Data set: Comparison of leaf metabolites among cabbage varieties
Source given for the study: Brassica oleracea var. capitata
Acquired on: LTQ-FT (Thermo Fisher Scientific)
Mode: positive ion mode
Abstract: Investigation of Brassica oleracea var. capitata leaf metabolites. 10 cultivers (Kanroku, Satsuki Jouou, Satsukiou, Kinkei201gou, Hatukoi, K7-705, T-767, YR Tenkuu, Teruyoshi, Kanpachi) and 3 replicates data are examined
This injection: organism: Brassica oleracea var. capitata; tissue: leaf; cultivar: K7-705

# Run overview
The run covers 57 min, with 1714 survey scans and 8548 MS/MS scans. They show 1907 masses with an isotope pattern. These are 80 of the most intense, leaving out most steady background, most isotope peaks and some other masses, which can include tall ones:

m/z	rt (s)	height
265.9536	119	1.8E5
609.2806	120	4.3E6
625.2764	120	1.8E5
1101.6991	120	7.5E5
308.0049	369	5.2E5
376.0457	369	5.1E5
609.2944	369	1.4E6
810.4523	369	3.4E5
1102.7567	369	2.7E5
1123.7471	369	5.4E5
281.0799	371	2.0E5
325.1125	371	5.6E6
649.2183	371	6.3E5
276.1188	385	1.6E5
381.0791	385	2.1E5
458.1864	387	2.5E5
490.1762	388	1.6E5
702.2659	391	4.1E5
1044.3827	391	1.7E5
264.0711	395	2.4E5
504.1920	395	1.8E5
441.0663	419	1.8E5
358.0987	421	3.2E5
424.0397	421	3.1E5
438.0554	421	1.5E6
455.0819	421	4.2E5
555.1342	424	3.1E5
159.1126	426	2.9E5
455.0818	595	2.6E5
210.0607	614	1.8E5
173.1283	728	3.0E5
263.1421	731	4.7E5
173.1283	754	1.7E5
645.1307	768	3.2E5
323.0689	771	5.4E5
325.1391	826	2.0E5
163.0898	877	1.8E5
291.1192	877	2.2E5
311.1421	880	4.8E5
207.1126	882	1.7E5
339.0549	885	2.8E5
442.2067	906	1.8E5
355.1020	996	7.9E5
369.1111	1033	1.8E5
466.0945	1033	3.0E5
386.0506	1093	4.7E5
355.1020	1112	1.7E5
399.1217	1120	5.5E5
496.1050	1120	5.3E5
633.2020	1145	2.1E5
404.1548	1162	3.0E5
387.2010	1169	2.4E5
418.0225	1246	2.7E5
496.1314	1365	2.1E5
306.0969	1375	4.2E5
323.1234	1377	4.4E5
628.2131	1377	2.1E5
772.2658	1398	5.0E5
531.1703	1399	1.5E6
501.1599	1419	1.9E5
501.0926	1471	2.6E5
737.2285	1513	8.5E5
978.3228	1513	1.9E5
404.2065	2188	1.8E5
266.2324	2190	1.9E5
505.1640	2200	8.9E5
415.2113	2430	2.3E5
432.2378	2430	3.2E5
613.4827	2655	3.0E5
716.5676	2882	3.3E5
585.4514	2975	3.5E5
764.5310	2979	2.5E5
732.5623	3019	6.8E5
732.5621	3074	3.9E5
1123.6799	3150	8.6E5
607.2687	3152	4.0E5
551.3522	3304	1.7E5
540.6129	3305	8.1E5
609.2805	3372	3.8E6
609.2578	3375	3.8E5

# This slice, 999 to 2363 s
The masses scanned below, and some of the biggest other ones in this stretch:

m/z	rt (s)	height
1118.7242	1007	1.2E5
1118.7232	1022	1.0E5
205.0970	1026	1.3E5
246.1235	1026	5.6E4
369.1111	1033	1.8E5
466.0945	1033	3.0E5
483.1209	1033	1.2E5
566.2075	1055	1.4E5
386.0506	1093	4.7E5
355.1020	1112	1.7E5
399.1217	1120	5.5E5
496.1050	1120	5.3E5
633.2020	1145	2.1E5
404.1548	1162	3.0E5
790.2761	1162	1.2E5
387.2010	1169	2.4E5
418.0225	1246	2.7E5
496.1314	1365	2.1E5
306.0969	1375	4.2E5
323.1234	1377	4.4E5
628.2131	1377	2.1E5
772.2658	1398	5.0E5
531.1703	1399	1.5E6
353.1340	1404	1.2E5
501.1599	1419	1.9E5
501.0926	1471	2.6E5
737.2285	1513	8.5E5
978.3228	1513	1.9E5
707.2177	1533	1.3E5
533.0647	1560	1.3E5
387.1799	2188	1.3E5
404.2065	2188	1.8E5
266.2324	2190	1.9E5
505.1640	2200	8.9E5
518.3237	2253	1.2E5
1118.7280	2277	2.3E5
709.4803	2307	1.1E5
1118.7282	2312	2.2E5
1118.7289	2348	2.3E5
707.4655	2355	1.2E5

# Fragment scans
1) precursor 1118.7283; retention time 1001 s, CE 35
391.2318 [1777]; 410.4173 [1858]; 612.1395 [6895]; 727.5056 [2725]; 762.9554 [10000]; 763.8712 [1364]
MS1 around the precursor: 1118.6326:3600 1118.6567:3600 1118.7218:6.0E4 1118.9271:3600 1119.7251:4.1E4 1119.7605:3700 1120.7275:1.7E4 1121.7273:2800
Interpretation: Tentative composition C60H96N9O11+. This ion alone may not settle the call. Some main peaks are unassigned, so the spectrum may be mixed.

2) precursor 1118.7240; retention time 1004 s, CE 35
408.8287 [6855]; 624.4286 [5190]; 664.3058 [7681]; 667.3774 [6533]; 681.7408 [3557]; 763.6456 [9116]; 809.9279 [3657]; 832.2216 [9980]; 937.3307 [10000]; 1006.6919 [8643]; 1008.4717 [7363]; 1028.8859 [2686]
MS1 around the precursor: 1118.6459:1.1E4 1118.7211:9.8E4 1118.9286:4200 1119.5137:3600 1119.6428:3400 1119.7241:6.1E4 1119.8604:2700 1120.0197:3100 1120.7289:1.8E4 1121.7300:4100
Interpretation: Tentative composition C60H96N9O11+. This ion alone may not settle the call.

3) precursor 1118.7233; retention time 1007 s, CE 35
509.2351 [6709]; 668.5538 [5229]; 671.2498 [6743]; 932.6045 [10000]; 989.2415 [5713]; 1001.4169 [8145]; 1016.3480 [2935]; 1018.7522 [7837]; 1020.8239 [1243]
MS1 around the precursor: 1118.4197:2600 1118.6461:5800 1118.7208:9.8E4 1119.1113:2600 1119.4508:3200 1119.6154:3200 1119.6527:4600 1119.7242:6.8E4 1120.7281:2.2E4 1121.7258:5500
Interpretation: Tentative composition C60H96N9O11+. This ion alone may not settle the call. Confidence 0.68.
Fragment ions: 1018.7522: C57H96N9O7+ (loss of C3O4)

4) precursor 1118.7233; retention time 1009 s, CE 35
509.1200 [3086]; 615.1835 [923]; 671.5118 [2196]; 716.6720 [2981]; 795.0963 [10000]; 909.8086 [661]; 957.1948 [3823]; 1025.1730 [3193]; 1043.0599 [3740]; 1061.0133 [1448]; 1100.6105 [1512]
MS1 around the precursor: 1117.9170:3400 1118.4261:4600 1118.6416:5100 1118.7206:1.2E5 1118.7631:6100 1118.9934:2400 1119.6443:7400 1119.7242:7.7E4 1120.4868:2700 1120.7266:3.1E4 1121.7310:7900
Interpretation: Tentative composition C60H96N9O11+. This ion alone may not settle the call. Some main peaks are unassigned, so the spectrum may be mixed.

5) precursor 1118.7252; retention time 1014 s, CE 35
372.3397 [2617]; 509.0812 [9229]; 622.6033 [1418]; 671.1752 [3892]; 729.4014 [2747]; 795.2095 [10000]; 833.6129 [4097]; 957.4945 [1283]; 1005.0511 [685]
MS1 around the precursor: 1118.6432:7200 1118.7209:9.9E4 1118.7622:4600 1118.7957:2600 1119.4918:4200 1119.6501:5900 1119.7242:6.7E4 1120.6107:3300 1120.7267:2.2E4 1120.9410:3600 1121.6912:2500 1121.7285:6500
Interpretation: Tentative composition C60H96N9O11+. This ion alone may not settle the call. Confidence 0.78.
Fragment ions: 372.3397: C24H42N3+

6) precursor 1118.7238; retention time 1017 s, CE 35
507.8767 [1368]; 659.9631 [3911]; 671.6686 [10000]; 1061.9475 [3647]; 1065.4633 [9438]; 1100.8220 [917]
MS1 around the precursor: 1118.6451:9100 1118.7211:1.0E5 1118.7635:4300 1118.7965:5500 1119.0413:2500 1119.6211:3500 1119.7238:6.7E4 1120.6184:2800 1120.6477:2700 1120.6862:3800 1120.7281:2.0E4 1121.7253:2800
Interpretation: Tentative composition C60H96N9O11+. This ion alone may not settle the call. Some main peaks are unassigned, so the spectrum may be mixed.

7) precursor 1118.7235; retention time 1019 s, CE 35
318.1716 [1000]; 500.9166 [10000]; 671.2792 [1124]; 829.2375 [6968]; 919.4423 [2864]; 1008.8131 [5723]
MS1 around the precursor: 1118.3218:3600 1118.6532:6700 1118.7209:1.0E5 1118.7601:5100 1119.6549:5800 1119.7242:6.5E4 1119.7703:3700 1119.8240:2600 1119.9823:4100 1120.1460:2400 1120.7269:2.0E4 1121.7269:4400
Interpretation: Tentative composition C60H96N9O11+. This ion alone may not settle the call. Some main peaks are unassigned, so the spectrum may be mixed.

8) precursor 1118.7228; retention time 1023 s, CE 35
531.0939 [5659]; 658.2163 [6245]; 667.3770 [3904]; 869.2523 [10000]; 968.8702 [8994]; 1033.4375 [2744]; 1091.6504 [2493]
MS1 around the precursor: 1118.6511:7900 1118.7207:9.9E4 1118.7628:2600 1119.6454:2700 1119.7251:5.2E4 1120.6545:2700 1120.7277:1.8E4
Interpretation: Tentative composition C60H96N9O11+. This ion alone may not settle the call. Some main peaks are unassigned, so the spectrum may be mixed.

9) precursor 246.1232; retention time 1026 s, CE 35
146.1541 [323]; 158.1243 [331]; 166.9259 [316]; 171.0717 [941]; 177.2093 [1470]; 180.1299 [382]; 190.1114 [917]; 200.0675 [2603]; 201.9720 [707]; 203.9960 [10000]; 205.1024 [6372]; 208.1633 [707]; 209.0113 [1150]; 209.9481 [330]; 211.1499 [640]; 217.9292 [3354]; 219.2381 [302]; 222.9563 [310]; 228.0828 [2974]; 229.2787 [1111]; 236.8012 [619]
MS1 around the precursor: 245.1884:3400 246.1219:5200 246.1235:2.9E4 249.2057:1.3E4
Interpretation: Tentative composition C13H16N3O2+. This scan alone may not settle the call. Some main peaks are unassigned, so the spectrum may be mixed.

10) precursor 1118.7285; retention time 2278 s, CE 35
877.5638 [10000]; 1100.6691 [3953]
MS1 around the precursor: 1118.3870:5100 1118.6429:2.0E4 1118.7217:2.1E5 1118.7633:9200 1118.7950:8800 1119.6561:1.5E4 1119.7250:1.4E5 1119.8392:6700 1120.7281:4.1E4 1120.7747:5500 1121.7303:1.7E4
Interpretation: Tentative composition C60H96N9O11+. This ion alone may not settle the call. Confidence 0.76.

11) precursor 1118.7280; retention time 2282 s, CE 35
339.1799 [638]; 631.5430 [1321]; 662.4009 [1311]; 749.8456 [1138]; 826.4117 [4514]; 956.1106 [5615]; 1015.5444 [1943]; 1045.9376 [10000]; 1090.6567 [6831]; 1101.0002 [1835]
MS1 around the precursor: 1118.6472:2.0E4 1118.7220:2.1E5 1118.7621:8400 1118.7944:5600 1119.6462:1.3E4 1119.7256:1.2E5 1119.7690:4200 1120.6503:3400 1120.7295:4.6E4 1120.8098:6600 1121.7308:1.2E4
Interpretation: Tentative composition C60H96N9O11+. This ion alone may not settle the call. Some main peaks are unassigned, so the spectrum may be mixed.

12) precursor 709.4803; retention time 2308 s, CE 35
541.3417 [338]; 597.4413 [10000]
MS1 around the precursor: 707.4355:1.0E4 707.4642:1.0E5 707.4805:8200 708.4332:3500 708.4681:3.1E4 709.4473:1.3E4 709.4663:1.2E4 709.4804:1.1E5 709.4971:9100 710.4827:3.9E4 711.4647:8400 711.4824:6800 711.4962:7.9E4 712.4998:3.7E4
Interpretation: Tentative composition C40H70O8P+. This scan alone may not settle the call. Confidence 0.73.
Possible structures for C40H69O8P [M+H]+ (probability): CCC=CCC=CCC=CCCCCCCCCCC(=O)OC(COC(=O)CCCCCCCC=CCC=CCCC)COP(=O)(O)OC: 0.11; CCC=CCC=CCC=CCC=CCCCCCCCCC(=O)OC(COC(=O)CCCCCCCC=CCCCC)COP(=O)(O)OC: 0.07; CCC=CCC=CCC=CCCCCCCCC(=O)OC(COC(=O)CCCCCCCC=CCC=CCCCCC)COP(=O)(O)OC: 0.07; CCC=CCC=CCC=CCC=CCCCCCCC(=O)OC(COC(=O)CCCCCCCC=CCCCCCC)COP(=O)(O)OC: 0.06; CCC=CCC=CCC=CCCCCCC(=O)OC(COC(=O)CCCCCCCCCC=CCC=CCCCCC)COP(=O)(O)OC: 0.05; something else: 0.64

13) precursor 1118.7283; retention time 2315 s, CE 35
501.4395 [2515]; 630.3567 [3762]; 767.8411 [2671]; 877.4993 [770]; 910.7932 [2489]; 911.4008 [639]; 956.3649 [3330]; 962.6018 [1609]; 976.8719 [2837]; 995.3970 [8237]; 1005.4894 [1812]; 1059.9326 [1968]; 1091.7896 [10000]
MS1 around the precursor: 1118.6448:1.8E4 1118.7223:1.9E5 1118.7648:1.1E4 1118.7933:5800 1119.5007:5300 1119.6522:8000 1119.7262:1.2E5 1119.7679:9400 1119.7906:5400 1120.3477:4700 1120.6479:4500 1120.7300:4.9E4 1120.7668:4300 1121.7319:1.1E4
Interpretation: Tentative composition C60H96N9O11+. This ion alone may not settle the call. Some main peaks are unassigned, so the spectrum may be mixed.

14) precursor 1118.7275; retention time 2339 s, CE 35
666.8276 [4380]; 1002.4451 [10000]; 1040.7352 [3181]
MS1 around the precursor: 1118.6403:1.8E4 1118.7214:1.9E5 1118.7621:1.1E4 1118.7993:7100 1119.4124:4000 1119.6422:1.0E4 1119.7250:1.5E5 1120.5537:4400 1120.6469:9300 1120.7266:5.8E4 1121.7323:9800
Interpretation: Tentative composition C60H96N9O11+. This ion alone may not settle the call. Some main peaks are unassigned, so the spectrum may be mixed.

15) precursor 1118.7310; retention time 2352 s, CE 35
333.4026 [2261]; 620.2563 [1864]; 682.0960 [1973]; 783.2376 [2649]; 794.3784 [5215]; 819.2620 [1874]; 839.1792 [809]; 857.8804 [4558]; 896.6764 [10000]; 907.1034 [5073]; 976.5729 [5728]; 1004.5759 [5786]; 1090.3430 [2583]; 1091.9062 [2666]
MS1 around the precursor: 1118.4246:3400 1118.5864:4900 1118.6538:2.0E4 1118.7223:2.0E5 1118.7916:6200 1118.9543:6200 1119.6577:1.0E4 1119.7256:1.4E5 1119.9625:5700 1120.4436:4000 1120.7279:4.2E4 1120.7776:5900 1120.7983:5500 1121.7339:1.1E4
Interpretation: Tentative composition C60H96N9O11+. This ion alone may not settle the call. Confidence 0.76.
Fragment ions: 976.5729: C52H78N7O11+ (loss of C8H18N2); 1004.5759: C52H78N9O11+ (loss of C8H18)

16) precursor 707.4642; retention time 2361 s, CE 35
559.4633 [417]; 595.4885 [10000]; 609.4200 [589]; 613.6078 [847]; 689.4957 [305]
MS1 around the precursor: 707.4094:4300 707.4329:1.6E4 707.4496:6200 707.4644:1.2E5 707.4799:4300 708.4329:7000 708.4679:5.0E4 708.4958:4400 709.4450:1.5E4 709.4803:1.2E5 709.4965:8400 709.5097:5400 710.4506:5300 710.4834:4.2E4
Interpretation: Tentative composition C38H69NaO8P+. This ion alone may not settle the call.

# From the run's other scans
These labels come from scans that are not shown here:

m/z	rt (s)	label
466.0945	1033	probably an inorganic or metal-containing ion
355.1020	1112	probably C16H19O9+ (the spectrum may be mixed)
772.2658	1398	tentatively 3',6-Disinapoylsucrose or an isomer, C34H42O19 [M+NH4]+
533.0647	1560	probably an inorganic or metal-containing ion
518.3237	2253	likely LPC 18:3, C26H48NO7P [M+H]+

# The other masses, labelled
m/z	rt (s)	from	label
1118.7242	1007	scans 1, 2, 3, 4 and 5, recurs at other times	tentatively C60H96N9O11+ (the spectrum may be mixed) (perhaps background, or a peak's tail)
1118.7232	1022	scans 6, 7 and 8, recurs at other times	tentatively C60H96N9O11+ (the spectrum may be mixed) (perhaps background, or a peak's tail)
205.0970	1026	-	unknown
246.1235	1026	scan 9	tentatively C13H16N3O2+ (the spectrum may be mixed)
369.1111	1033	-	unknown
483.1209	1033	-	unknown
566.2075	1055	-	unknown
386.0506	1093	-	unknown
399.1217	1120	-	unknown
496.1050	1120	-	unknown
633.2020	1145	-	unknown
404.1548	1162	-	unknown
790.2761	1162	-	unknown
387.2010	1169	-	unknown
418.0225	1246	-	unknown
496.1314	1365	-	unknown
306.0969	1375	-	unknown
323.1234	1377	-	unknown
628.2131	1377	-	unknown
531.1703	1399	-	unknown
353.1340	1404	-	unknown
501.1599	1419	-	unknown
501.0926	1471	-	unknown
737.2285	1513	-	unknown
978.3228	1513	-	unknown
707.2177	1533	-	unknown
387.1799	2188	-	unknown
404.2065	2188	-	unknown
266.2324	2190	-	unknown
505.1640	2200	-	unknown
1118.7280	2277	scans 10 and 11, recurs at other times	tentatively C60H96N9O11+ (perhaps background, or a peak's tail)
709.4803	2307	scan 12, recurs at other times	tentatively C40H70O8P+ (perhaps background, or a peak's tail)
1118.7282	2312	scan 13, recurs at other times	tentatively C60H96N9O11+ (the spectrum may be mixed) (perhaps background, or a peak's tail)
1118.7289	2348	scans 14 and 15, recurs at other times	tentatively C60H96N9O11+ (the spectrum may be mixed) (perhaps background, or a peak's tail)
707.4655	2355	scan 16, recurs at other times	tentatively C38H69NaO8P+ (perhaps background, or a peak's tail)